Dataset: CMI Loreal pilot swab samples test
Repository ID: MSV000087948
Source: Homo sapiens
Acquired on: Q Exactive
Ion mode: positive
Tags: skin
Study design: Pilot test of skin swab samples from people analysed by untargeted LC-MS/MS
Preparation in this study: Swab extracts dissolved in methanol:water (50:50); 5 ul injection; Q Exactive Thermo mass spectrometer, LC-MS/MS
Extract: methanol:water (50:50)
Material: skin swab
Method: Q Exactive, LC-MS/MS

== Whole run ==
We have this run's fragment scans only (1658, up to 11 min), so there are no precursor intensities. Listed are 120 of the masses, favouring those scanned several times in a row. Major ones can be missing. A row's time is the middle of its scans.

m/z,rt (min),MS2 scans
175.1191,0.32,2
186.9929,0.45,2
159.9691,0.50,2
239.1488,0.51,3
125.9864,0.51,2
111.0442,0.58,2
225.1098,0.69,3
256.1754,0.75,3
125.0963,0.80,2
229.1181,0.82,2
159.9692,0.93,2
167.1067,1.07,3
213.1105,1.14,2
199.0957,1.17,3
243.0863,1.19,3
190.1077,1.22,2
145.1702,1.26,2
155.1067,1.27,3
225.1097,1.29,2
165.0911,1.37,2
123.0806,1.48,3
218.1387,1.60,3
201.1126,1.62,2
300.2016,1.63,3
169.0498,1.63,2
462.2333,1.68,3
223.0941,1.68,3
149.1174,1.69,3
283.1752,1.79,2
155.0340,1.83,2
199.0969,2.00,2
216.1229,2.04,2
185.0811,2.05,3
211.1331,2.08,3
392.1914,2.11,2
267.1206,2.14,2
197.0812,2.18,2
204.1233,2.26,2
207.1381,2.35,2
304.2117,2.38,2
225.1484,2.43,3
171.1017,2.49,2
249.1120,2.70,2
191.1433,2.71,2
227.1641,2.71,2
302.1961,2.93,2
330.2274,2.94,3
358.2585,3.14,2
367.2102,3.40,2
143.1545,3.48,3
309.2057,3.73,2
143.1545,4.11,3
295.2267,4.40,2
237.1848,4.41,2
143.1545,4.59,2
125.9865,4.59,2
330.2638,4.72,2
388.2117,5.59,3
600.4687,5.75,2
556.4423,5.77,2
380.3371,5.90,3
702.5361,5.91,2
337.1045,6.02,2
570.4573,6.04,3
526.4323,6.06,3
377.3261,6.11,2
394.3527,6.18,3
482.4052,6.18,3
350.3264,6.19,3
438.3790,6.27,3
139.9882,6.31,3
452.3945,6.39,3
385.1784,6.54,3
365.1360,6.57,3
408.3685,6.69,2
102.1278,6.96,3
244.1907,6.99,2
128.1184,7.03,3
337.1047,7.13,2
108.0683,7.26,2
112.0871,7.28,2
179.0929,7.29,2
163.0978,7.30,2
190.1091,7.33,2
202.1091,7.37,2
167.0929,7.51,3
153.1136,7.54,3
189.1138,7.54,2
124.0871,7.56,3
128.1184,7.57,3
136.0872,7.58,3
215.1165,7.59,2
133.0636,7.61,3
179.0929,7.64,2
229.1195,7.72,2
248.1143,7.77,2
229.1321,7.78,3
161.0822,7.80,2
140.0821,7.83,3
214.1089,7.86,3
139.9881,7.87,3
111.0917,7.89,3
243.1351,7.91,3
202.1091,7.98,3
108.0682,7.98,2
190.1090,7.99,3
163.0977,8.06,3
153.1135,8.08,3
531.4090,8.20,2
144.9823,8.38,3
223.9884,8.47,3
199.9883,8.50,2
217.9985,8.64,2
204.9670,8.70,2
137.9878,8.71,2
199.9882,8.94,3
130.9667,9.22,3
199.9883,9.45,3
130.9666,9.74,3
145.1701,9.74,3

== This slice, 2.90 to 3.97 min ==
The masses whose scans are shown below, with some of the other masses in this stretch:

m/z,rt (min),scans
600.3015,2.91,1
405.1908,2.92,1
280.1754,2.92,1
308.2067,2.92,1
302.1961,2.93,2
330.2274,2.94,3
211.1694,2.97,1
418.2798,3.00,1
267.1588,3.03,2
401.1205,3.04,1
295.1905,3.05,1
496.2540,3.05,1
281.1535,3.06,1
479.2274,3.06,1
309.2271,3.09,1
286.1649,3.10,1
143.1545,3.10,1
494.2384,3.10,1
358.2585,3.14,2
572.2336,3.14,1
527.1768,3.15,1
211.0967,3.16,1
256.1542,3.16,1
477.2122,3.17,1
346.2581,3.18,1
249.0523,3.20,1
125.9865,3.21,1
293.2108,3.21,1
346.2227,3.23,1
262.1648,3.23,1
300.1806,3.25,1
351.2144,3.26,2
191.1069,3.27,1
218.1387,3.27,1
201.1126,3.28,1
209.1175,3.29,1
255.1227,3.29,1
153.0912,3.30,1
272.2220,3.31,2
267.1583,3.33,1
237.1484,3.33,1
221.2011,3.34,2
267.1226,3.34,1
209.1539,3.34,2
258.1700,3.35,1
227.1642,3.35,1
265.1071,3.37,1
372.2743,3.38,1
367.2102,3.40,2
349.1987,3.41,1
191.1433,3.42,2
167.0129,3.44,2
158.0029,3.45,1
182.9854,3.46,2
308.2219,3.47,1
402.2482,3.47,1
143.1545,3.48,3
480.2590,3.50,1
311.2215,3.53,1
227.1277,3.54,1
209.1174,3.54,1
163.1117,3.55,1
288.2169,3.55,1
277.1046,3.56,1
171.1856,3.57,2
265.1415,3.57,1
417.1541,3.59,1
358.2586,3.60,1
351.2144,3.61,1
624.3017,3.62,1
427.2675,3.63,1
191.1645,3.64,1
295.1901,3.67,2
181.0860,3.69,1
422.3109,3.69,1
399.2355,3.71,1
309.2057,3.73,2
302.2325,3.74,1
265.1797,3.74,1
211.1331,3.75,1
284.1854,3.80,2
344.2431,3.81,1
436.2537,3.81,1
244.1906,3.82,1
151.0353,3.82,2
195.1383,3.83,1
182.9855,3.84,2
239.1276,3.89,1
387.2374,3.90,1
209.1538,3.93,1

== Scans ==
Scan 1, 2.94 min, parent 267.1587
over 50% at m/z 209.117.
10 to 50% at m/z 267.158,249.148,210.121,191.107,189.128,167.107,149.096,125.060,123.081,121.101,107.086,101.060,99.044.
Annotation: Ion formula C15H23O4+; adduct and structure open. Estimated probability 1.00.
Annotated peaks: m/z 99.044 C5H7O2+; m/z 101.060 C5H9O2+; m/z 107.086 C8H11+; m/z 121.101 C9H13+; m/z 123.081 C8H11O+; m/z 125.060 C7H9O2+; m/z 149.096 C10H13O+; m/z 167.107 C10H15O2+; m/z 189.128 C13H17O+ (loss of C2H6O3); m/z 191.107 C12H15O2+ (loss of C3H8O2); m/z 209.117 C12H17O3+ (loss of C3H6O); m/z 249.148 C15H21O3+ (loss of H2O); m/z 267.158 precursor

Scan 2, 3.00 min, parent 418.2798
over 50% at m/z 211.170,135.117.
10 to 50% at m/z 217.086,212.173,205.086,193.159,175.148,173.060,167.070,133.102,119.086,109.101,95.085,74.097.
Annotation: Ion formula C21H40NO7+; adduct and structure open. Estimated probability 0.94.
Annotated peaks: m/z 95.085 C7H11+; m/z 109.101 C8H13+; m/z 119.086 C9H11+; m/z 133.102 C10H13+; m/z 135.117 C10H15+; m/z 167.070 C9H11O3+; m/z 173.060 C11H9O2+; m/z 175.148 C13H19+; m/z 193.159 C13H21O+; m/z 205.086 C12H13O3+; m/z 211.170 C13H23O2+; m/z 217.086 C13H13O3+

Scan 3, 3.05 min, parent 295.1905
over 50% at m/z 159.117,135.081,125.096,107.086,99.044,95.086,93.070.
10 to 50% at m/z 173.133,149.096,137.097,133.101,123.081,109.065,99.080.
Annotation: C17H27O4+; most likely C17H26O4 as [M+H]+. No structure assigned. Estimated probability 0.82.
Annotated peaks: m/z 93.070 C7H9+; m/z 95.086 C7H11+; m/z 99.044 C5H7O2+; m/z 99.080 C6H11O+; m/z 107.086 C8H11+; m/z 109.065 C7H9O+; m/z 123.081 C8H11O+; m/z 125.096 C8H13O+; m/z 133.101 C10H13+; m/z 135.081 C9H11O+; m/z 137.097 C9H13O+; m/z 149.096 C10H13O+; m/z 159.117 C12H15+; m/z 173.133 C13H17+

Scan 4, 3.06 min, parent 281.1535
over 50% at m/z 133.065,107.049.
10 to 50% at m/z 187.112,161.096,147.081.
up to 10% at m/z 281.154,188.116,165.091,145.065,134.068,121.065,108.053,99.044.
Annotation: Ion formula C19H21O2+; adduct and structure open. Estimated probability 0.98.
Annotated peaks: m/z 99.044 C5H7O2+; m/z 107.049 C7H7O+; m/z 121.065 C8H9O+; m/z 133.065 C9H9O+; m/z 145.065 C10H9O+; m/z 147.081 C10H11O+; m/z 161.096 C11H13O+; m/z 165.091 C10H13O2+; m/z 187.112 C13H15O+ (loss of C6H6O); m/z 281.154 precursor

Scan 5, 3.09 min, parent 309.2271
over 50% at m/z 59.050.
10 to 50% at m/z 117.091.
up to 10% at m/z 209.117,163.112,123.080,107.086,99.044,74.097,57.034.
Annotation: C15H33O6+; most likely C15H32O6 as [M+H]+. No structure assigned. Estimated probability 0.99.
Annotated peaks: m/z 57.034 C3H5O+; m/z 59.050 C3H7O+; m/z 99.044 C5H7O2+; m/z 107.086 C8H11+; m/z 117.091 C6H13O2+; m/z 123.080 C8H11O+; m/z 163.112 C11H15O+

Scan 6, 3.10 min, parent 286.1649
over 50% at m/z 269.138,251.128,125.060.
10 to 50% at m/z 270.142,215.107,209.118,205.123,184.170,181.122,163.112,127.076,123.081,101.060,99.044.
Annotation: Ion formula C14H24NO5+; adduct and structure open. Estimated probability 1.00.
Annotated peaks: m/z 99.044 C5H7O2+; m/z 101.060 C5H9O2+; m/z 123.081 C8H11O+; m/z 125.060 C7H9O2+; m/z 127.076 C7H11O2+; m/z 163.112 C11H15O+; m/z 181.122 C11H17O2+; m/z 184.170 C11H22NO+; m/z 205.123 C13H17O2+; m/z 209.118 C12H17O3+ (loss of C2H7NO2); m/z 215.107 C14H15O2+; m/z 251.128 C14H19O4+ (loss of H2O + NH3); m/z 269.138 C14H21O5+ (loss of NH3)

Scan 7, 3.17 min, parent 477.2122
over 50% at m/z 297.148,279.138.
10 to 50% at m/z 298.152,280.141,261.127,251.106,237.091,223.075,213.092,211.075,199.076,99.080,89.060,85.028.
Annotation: C25H33O9+; most likely C25H32O9 as [M+H]+. No structure assigned. Estimated probability 0.97.
Annotated peaks: m/z 85.028 C4H5O2+; m/z 89.060 C4H9O2+; m/z 99.080 C6H11O+; m/z 199.076 C13H11O2+; m/z 211.075 C14H11O2+; m/z 213.092 C14H13O2+; m/z 223.075 C15H11O2+; m/z 237.091 C16H13O2+; m/z 251.106 C17H15O2+; m/z 261.127 C19H17O+; m/z 279.138 C19H19O2+; m/z 297.148 C19H21O3+

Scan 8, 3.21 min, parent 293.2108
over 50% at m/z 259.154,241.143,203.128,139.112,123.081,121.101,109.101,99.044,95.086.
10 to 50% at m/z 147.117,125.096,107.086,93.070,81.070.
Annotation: Ion formula C18H29O3+; adduct and structure open. Estimated probability 1.00.
Annotated peaks: m/z 81.070 C6H9+; m/z 93.070 C7H9+; m/z 95.086 C7H11+; m/z 99.044 C5H7O2+; m/z 107.086 C8H11+; m/z 109.101 C8H13+; m/z 121.101 C9H13+; m/z 123.081 C8H11O+; m/z 125.096 C8H13O+; m/z 139.112 C9H15O+; m/z 147.117 C11H15+

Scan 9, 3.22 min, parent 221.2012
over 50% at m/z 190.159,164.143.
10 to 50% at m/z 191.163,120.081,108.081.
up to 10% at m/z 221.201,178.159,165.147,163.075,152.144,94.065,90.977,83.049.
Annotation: C14H25N2+; most likely C14H24N2 as [M+H]+. No structure assigned. Estimated probability 0.89.
Annotated peaks: m/z 94.065 C6H8N+; m/z 108.081 C7H10N+; m/z 120.081 C8H10N+; m/z 152.144 C10H18N+ (loss of C4H7N); m/z 164.143 C11H18N+ (loss of C3H7N); m/z 178.159 C12H20N+ (loss of C2H5N); m/z 190.159 C13H20N+ (loss of CH5N); m/z 221.201 precursor

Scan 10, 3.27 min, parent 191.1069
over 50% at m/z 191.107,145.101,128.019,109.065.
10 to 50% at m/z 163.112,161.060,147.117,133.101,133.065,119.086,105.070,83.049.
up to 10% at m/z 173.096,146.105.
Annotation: Ion formula C12H15O2+; adduct and structure open. Estimated probability 1.00.
Annotated peaks: m/z 83.049 C5H7O+; m/z 105.070 C8H9+ (loss of C4H6O2); m/z 109.065 C7H9O+ (loss of C5H6O); m/z 119.086 C9H11+ (loss of C3H4O2); m/z 133.065 C9H9O+ (loss of C3H6O); m/z 133.101 C10H13+ (loss of C2H2O2); m/z 145.101 C11H13+ (loss of CH2O2); m/z 147.117 C11H15+ (loss of CO2); m/z 161.060 C10H9O2+ (loss of C2H6); m/z 163.112 C11H15O+ (loss of CO); m/z 173.096 C12H13O+ (loss of H2O); m/z 191.107 precursor

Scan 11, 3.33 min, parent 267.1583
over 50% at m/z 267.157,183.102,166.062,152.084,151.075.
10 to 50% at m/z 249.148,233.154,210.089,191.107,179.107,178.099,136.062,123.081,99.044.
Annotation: Neutral losses: H2O to 249.148. Tentative formulas, best first: C15H23O4+ 0.80. Assuming C15H23O4+: fragments: 249.148 C15H21O3+, 191.107 C12H15O2+, 183.102 C10H15O3+, 179.107 C11H15O2+, 151.075 C9H11O2+, 123.081 C8H11O+, 99.044 C5H7O2+.

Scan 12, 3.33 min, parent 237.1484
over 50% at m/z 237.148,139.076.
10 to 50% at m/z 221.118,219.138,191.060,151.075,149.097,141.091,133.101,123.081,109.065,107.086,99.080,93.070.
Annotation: Ion formula C14H21O3+; adduct and structure open. Estimated probability 1.00.
Annotated peaks: m/z 93.070 C7H9+; m/z 99.080 C6H11O+; m/z 107.086 C8H11+; m/z 109.065 C7H9O+; m/z 123.081 C8H11O+; m/z 133.101 C10H13+; m/z 139.076 C8H11O2+ (loss of C6H10O); m/z 141.091 C8H13O2+ (loss of C6H8O); m/z 149.097 C10H13O+ (loss of C4H8O2); m/z 151.075 C9H11O2+ (loss of C5H10O); m/z 219.138 C14H19O2+ (loss of H2O); m/z 221.118 C13H17O3+ (loss of CH4); m/z 237.148 precursor

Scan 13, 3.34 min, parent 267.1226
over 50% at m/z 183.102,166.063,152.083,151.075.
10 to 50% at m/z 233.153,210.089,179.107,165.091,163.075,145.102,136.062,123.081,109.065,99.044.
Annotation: Ion formula C14H19O5+; adduct and structure open. Estimated probability 0.97.
Annotated peaks: m/z 99.044 C5H7O2+; m/z 109.065 C7H9O+; m/z 123.081 C8H11O+; m/z 145.102 C11H13+; m/z 151.075 C9H11O2+; m/z 152.083 C9H12O2+•; m/z 163.075 C10H11O2+; m/z 165.091 C10H13O2+; m/z 166.063 C9H10O3+•; m/z 179.107 C11H15O2+ (loss of C3H4O3); m/z 183.102 C10H15O3+ (loss of C4H4O2); m/z 210.089 C11H14O4+•

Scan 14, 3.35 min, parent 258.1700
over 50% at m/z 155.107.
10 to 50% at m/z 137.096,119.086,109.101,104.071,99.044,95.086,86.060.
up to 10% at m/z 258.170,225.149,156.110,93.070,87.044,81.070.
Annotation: Ion formula C13H24NO4+; adduct and structure open. Estimated probability 1.00.
Annotated peaks: m/z 81.070 C6H9+; m/z 86.060 C4H8NO+; m/z 87.044 C4H7O2+; m/z 93.070 C7H9+; m/z 95.086 C7H11+; m/z 99.044 C5H7O2+; m/z 104.071 C4H10NO2+; m/z 109.101 C8H13+; m/z 119.086 C9H11+; m/z 137.096 C9H13O+; m/z 155.107 C9H15O2+; m/z 258.170 precursor

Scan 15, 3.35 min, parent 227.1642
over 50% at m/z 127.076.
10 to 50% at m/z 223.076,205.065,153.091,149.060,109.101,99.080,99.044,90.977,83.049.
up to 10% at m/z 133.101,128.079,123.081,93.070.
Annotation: C13H23O3+; most likely C13H22O3 as [M+H]+. No structure assigned. Estimated probability 0.95.
Annotated peaks: m/z 83.049 C5H7O+; m/z 93.070 C7H9+; m/z 99.044 C5H7O2+; m/z 99.080 C6H11O+; m/z 109.101 C8H13+; m/z 123.081 C8H11O+; m/z 127.076 C7H11O2+; m/z 133.101 C10H13+; m/z 153.091 C9H13O2+ (loss of C4H10O)

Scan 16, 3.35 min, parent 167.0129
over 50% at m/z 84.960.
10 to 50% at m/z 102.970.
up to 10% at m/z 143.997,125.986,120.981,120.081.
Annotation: Reads as inorganic or metal-containing ion. Estimated probability 0.80.

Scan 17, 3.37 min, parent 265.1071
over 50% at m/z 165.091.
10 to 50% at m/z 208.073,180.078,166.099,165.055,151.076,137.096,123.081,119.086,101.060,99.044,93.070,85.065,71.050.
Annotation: Ion formula C14H17O5+; adduct and structure open. Estimated probability 0.93.
Annotated peaks: m/z 71.050 C4H7O+; m/z 85.065 C5H9O+; m/z 93.070 C7H9+; m/z 99.044 C5H7O2+; m/z 101.060 C5H9O2+; m/z 119.086 C9H11+; m/z 123.081 C8H11O+; m/z 137.096 C9H13O+; m/z 151.076 C9H11O2+; m/z 165.055 C9H9O3+; m/z 165.091 C10H13O2+; m/z 166.099 C10H14O2+•; m/z 180.078 C10H12O3+•; m/z 208.073 C11H12O4+•

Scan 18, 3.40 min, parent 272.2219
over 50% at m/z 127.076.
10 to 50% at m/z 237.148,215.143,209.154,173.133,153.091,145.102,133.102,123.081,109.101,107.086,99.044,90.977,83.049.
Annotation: C15H30NO3+; most likely C15H26O3 as [M+NH4]+. No structure assigned. Estimated probability 0.78.
Annotated peaks: m/z 83.049 C5H7O+; m/z 99.044 C5H7O2+; m/z 107.086 C8H11+; m/z 109.101 C8H13+; m/z 123.081 C8H11O+; m/z 127.076 C7H11O2+; m/z 133.102 C10H13+; m/z 145.102 C11H13+; m/z 173.133 C13H17+; m/z 209.154 C13H21O2+

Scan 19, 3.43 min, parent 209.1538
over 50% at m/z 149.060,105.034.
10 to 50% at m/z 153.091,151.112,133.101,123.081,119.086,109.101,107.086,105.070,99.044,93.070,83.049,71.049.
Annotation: C13H21O2+; most likely C13H20O2 as [M+H]+. No structure assigned. Estimated probability 0.83.
Ranked candidates for C13H20O2 [M+H]+: 0.11 CC(=O)C=CC12OC1(C)CCCC2(C)C; 0.06 CC1=CC(=O)CC(C)(C)C1C=CC(C)O; 0.83 not listed
Annotated peaks: m/z 71.049 C4H7O+; m/z 83.049 C5H7O+; m/z 93.070 C7H9+; m/z 99.044 C5H7O2+; m/z 105.034 C7H5O+; m/z 105.070 C8H9+; m/z 107.086 C8H11+; m/z 109.101 C8H13+; m/z 119.086 C9H11+ (loss of C4H10O2); m/z 123.081 C8H11O+ (loss of C5H10O); m/z 133.101 C10H13+ (loss of C3H8O2); m/z 151.112 C10H15O+ (loss of C3H6O); m/z 153.091 C9H13O2+ (loss of C4H8)

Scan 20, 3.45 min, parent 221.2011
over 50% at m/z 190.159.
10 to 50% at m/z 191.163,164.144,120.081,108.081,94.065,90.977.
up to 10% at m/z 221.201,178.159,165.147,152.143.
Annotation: C14H25N2+; most likely C14H24N2 as [M+H]+. No structure assigned. Estimated probability 0.89.
Annotated peaks: m/z 94.065 C6H8N+; m/z 108.081 C7H10N+; m/z 120.081 C8H10N+; m/z 152.143 C10H18N+ (loss of C4H7N); m/z 164.144 C11H18N+ (loss of C3H7N); m/z 178.159 C12H20N+ (loss of C2H5N); m/z 190.159 C13H20N+ (loss of CH5N); m/z 221.201 precursor

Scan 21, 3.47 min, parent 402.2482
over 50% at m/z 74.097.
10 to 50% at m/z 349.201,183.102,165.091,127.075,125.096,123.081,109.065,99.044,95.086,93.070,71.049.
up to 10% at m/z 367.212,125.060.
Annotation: Ion formula C20H36NO7+; adduct and structure open. Estimated probability 0.91.
Annotated peaks: m/z 71.049 C4H7O+; m/z 93.070 C7H9+; m/z 95.086 C7H11+; m/z 99.044 C5H7O2+; m/z 109.065 C7H9O+; m/z 123.081 C8H11O+; m/z 125.060 C7H9O2+; m/z 125.096 C8H13O+; m/z 127.075 C7H11O2+; m/z 165.091 C10H13O2+; m/z 183.102 C10H15O3+; m/z 349.201 C20H29O5+ (loss of 2 H2O + NH3); m/z 367.212 C20H31O6+ (loss of H2O + NH3)

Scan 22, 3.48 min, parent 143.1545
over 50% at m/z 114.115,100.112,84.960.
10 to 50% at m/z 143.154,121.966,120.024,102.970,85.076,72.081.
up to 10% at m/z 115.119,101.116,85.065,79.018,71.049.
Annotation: C8H19N2+; most likely C8H18N2 as [M+H]+. No structure assigned. Estimated probability 0.74.
Annotated peaks: m/z 72.081 C4H10N+ (loss of C4H9N); m/z 85.076 C4H9N2+ (loss of C4H10); m/z 100.112 C6H14N+ (loss of C2H5N); m/z 143.154 precursor

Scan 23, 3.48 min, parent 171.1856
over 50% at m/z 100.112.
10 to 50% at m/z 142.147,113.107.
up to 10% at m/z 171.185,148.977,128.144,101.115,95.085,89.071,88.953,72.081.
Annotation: C10H23N2+; most likely C10H22N2 as [M+H]+. No structure assigned. Estimated probability 0.89.
Ranked candidates for C10H22N2 [M+H]+: 0.14 N,N,N',N'-tetraethylethene-1,2-diamine, CCN(C=CN(CC)CC)CC; 0.86 not listed
Annotated peaks: m/z 72.081 C4H10N+ (loss of C6H13N); m/z 100.112 C6H14N+ (loss of C4H9N); m/z 113.107 C6H13N2+ (loss of C4H10); m/z 128.144 C8H18N+ (loss of C2H5N); m/z 171.185 precursor

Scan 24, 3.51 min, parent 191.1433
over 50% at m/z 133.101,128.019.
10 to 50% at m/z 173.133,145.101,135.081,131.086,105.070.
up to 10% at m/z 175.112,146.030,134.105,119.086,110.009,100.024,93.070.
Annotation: Ion formula C13H19O+; adduct and structure open. Estimated probability 1.00.
Annotated peaks: m/z 93.070 C7H9+ (loss of C6H10O); m/z 105.070 C8H9+ (loss of C5H10O); m/z 119.086 C9H11+ (loss of C4H8O); m/z 131.086 C10H11+ (loss of C3H8O); m/z 133.101 C10H13+ (loss of C3H6O); m/z 135.081 C9H11O+ (loss of C4H8); m/z 145.101 C11H13+ (loss of C2H6O); m/z 173.133 C13H17+ (loss of H2O); m/z 175.112 C12H15O+ (loss of CH4)

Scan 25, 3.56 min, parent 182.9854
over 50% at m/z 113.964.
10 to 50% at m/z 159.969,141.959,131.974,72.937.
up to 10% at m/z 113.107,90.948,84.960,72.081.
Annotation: Reads as inorganic or metal-containing ion. Estimated probability 0.80.

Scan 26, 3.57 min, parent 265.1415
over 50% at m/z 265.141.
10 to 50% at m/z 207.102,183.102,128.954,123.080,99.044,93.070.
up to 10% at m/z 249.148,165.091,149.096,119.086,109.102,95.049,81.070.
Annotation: By mass alone: 123.080 C8H11O+, 109.102 C8H13+, 99.044 C5H7O2+, 95.049 C6H7O+, 93.070 C7H9+, 81.070 C6H9+.

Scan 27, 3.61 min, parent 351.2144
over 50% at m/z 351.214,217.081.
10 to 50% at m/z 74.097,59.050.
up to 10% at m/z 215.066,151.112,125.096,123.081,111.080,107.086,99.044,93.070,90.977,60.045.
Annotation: Ion formula probably C18H32NaO5+. Another ion of the same compound would help confirm this.

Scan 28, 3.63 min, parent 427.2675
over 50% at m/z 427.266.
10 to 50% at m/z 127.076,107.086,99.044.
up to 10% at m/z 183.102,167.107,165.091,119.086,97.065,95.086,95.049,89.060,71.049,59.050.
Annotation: Ion formula probably C21H40NaO7+. Another ion of the same compound would help confirm this. Estimated probability 0.55.
Annotated peaks: m/z 59.050 C3H7O+; m/z 71.049 C4H7O+; m/z 89.060 C4H9O2+; m/z 95.049 C6H7O+; m/z 95.086 C7H11+; m/z 97.065 C6H9O+; m/z 99.044 C5H7O2+; m/z 107.086 C8H11+; m/z 119.086 C9H11+; m/z 127.076 C7H11O2+; m/z 165.091 C10H13O2+; m/z 167.107 C10H15O2+; m/z 183.102 C10H15O3+; m/z 427.266 precursor

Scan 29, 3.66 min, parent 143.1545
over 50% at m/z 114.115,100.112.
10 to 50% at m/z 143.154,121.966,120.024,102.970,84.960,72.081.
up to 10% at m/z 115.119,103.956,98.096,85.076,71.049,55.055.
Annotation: C8H19N2+; most likely C8H18N2 as [M+H]+. No structure assigned. Estimated probability 0.73.
Annotated peaks: m/z 55.055 C4H7+ (loss of C4H12N2); m/z 72.081 C4H10N+ (loss of C4H9N); m/z 85.076 C4H9N2+ (loss of C4H10); m/z 98.096 C6H12N+ (loss of C2H7N); m/z 100.112 C6H14N+ (loss of C2H5N); m/z 143.154 precursor

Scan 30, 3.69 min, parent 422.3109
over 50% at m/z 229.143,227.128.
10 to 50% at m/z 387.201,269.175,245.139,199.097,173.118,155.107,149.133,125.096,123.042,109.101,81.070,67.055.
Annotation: Tentatively the lipid MG 18:1;O3 (C21H40O7, [M+NH4]+). Estimated probability 0.51.
Annotated peaks: m/z 67.055 C5H7+; m/z 81.070 C6H9+; m/z 109.101 C8H13+; m/z 125.096 C8H13O+; m/z 149.133 C11H17+; m/z 155.107 C9H15O2+; m/z 173.118 C9H17O3+; m/z 199.097 C10H15O4+; m/z 227.128 C12H19O4+; m/z 229.143 C12H21O4+

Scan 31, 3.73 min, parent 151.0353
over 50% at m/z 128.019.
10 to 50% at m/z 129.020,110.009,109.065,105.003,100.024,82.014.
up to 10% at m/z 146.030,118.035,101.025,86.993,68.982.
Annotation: Probably not a sample metabolite as such: magnesium adduct ion, MgC5H7N2O2+. Estimated probability 0.79.

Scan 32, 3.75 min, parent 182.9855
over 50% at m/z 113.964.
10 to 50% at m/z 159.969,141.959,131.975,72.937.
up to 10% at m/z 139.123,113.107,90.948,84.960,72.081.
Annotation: Reads as inorganic or metal-containing ion. Estimated probability 0.80.

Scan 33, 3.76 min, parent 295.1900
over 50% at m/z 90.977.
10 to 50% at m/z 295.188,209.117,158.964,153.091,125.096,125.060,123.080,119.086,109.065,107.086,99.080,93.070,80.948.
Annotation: Ion formula probably C17H27O4+. Estimated probability 0.81.
Annotated peaks: m/z 93.070 C7H9+; m/z 99.080 C6H11O+; m/z 107.086 C8H11+; m/z 109.065 C7H9O+; m/z 119.086 C9H11+; m/z 123.080 C8H11O+; m/z 125.060 C7H9O2+; m/z 125.096 C8H13O+; m/z 153.091 C9H13O2+; m/z 209.117 C12H17O3+ (loss of C5H10O); m/z 295.188 precursor

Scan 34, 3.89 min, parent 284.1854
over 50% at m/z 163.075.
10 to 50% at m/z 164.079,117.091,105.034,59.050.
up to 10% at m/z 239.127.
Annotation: Ion formula probably C15H26NO4+. Much of the strong signal is not assigned to this ion.

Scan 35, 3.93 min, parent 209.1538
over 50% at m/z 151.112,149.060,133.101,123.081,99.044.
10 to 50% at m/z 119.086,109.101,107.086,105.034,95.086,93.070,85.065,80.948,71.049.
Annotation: C13H21O2+; most likely C13H20O2 as [M+H]+. No structure assigned. Estimated probability 0.77.
Ranked candidates for C13H20O2 [M+H]+: 0.12 CC(=O)C=CC12OC1(C)CCCC2(C)C; 0.09 3,5,5-trimethyl-4-(3-oxobutyl)cyclohex-2-en-1-one, CC(=O)CCC1C(C)=CC(=O)CC1(C)C; 0.79 not listed
Annotated peaks: m/z 71.049 C4H7O+; m/z 85.065 C5H9O+; m/z 93.070 C7H9+; m/z 95.086 C7H11+; m/z 99.044 C5H7O2+; m/z 105.034 C7H5O+; m/z 107.086 C8H11+; m/z 109.101 C8H13+; m/z 119.086 C9H11+ (loss of C4H10O2); m/z 123.081 C8H11O+ (loss of C5H10O); m/z 133.101 C10H13+ (loss of C3H8O2); m/z 151.112 C10H15O+ (loss of C3H6O)

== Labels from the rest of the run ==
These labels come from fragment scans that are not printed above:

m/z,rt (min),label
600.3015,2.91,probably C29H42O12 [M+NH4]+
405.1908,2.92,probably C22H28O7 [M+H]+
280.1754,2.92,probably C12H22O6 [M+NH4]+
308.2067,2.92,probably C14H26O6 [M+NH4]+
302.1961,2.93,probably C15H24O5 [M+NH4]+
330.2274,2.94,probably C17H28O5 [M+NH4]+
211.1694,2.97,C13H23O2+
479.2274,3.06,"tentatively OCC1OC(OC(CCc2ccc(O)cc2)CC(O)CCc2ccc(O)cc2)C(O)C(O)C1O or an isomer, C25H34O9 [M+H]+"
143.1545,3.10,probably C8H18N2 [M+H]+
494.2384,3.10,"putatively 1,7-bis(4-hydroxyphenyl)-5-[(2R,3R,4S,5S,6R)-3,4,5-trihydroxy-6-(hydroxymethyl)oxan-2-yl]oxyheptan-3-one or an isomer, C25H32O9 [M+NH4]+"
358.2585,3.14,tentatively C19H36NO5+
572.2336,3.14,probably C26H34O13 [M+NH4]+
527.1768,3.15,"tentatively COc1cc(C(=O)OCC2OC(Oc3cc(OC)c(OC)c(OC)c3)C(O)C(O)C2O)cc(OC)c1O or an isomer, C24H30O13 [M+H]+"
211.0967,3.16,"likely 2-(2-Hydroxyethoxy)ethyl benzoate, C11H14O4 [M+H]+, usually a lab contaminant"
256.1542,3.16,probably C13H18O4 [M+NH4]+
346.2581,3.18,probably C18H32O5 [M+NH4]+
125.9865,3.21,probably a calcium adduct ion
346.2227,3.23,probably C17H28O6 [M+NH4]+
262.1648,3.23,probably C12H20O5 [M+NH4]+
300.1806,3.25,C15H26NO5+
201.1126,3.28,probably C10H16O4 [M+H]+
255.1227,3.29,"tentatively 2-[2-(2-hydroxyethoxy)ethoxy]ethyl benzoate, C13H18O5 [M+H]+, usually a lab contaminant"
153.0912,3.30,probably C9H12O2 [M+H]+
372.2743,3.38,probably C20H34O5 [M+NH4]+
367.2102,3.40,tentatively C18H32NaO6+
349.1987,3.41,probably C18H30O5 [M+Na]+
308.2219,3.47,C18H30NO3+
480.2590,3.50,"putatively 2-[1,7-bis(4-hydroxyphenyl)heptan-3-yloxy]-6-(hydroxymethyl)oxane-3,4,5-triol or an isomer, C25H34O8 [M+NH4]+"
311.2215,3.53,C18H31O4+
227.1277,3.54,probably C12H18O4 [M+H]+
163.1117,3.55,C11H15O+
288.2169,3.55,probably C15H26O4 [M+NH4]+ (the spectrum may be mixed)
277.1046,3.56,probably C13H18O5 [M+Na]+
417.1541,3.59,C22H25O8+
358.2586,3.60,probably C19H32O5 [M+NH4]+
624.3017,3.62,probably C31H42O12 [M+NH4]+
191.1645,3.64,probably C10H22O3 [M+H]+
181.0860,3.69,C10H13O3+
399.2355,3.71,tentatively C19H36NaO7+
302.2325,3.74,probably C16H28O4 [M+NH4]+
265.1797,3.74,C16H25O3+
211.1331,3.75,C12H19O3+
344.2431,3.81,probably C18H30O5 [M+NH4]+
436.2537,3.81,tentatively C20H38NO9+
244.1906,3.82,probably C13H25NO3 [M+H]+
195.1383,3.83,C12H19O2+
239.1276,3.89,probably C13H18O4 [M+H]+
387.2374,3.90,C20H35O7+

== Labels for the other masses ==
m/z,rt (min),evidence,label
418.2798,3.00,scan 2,C21H40NO7+
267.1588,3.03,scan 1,C15H23O4+
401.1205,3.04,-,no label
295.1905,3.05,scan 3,probably C17H26O4 [M+H]+
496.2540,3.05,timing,probably [M+NH4]+ of the molecule that gives 479.2274 (C25H34O9)
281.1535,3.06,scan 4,C19H21O2+
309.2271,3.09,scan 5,probably C15H32O6 [M+H]+
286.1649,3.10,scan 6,C14H24NO5+
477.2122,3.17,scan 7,probably C25H32O9 [M+H]+
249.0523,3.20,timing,"probably [M+K]+ of the molecule that gives 211.0967 (likely 2-(2-Hydroxyethoxy)ethyl benzoate), usually a lab contaminant"
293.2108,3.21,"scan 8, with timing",probably [M+H-2H2O]+ of the molecule that gives 346.2581 (C18H32O5)
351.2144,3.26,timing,probably [M+Na]+ of the molecule that gives 346.2581 (C18H32O5)
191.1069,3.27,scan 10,C12H15O2+
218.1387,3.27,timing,probably [M+NH4]+ of the molecule that gives 201.1126 (C10H16O4)
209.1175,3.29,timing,probably [M+H-2H2O]+ of the molecule that gives 262.1648 (C12H20O5)
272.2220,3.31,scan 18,probably C15H26O3 [M+NH4]+
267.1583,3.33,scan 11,no label
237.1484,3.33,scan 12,C14H21O3+
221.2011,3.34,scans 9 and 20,probably C14H24N2 [M+H]+
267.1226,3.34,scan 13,C14H19O5+
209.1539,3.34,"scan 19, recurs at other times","probably C13H20O2 [M+H]+ (perhaps background, or a peak's tail)"
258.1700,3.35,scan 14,C13H24NO4+
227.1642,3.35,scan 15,probably C13H22O3 [M+H]+
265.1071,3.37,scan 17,C14H17O5+
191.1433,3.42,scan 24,C13H19O+
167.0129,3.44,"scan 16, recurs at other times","probably an inorganic or metal-containing ion (perhaps background, or a peak's tail)"
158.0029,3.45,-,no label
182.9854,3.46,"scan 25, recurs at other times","probably an inorganic or metal-containing ion (perhaps background, or a peak's tail)"
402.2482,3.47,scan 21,C20H36NO7+
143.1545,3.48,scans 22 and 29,probably C8H18N2 [M+H]+
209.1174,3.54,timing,probably [M+H-H2O]+ of the molecule that gives 227.1277 (C12H18O4)
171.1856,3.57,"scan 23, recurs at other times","probably C10H22N2 [M+H]+ (perhaps background, or a peak's tail)"
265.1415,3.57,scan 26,no label
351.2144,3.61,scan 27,tentatively C18H32NaO5+
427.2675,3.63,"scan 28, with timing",probably [M+Na]+ of the molecule that gives 422.3109 (tentatively MG 18:1;O3)
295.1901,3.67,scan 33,tentatively C17H27O4+
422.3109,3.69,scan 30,"tentatively MG 18:1;O3, C21H40O7 [M+NH4]+"
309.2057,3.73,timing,probably [M+H-H2O]+ of the molecule that gives 344.2431 (C18H30O5)
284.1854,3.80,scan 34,tentatively C15H26NO4+ (the spectrum may be mixed)
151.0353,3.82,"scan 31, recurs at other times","probably a magnesium adduct ion (perhaps background, or a peak's tail)"
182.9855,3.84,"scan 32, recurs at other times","probably an inorganic or metal-containing ion (perhaps background, or a peak's tail)"
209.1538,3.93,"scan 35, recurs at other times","probably C13H20O2 [M+H]+ (perhaps background, or a peak's tail)"

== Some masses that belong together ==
- At 3.06 min, 2 masses probably come from one molecule, tentatively OCC1OC(OC(CCc2ccc(O)cc2)CC(O)CCc2ccc(O)cc2)C(O)C(O)C1O or an isomer (C25H34O9): 479.2274 [M+H]+ and 496.2540 [M+NH4]+.
- At 3.16 min, 2 masses probably come from one molecule, likely 2-(2-Hydroxyethoxy)ethyl benzoate (C11H14O4), usually a lab contaminant: 211.0967 [M+H]+ and 249.0523 [M+K]+.
- At 3.18 min, 3 masses probably come from one molecule, C18H32O5: 346.2581 [M+NH4]+, 351.2144 [M+Na]+ and 293.2108 [M+H-2H2O]+.
- At 3.23 min, 2 masses probably come from one molecule, C12H20O5: 262.1648 [M+NH4]+ and 209.1175 [M+H-2H2O]+.
- At 3.28 min, 2 masses probably come from one molecule, C10H16O4: 201.1126 [M+H]+ and 218.1387 [M+NH4]+.
- At 3.54 min, 2 masses probably come from one molecule, C12H18O4: 227.1277 [M+H]+ and 209.1174 [M+H-H2O]+.
- At 3.69 min, 2 masses probably come from one molecule, tentatively MG 18:1;O3 (C21H40O7): 422.3109 [M+NH4]+ and 427.2675 [M+Na]+.
- At 3.81 min, 2 masses probably come from one molecule, C18H30O5: 344.2431 [M+NH4]+ and 309.2057 [M+H-H2O]+.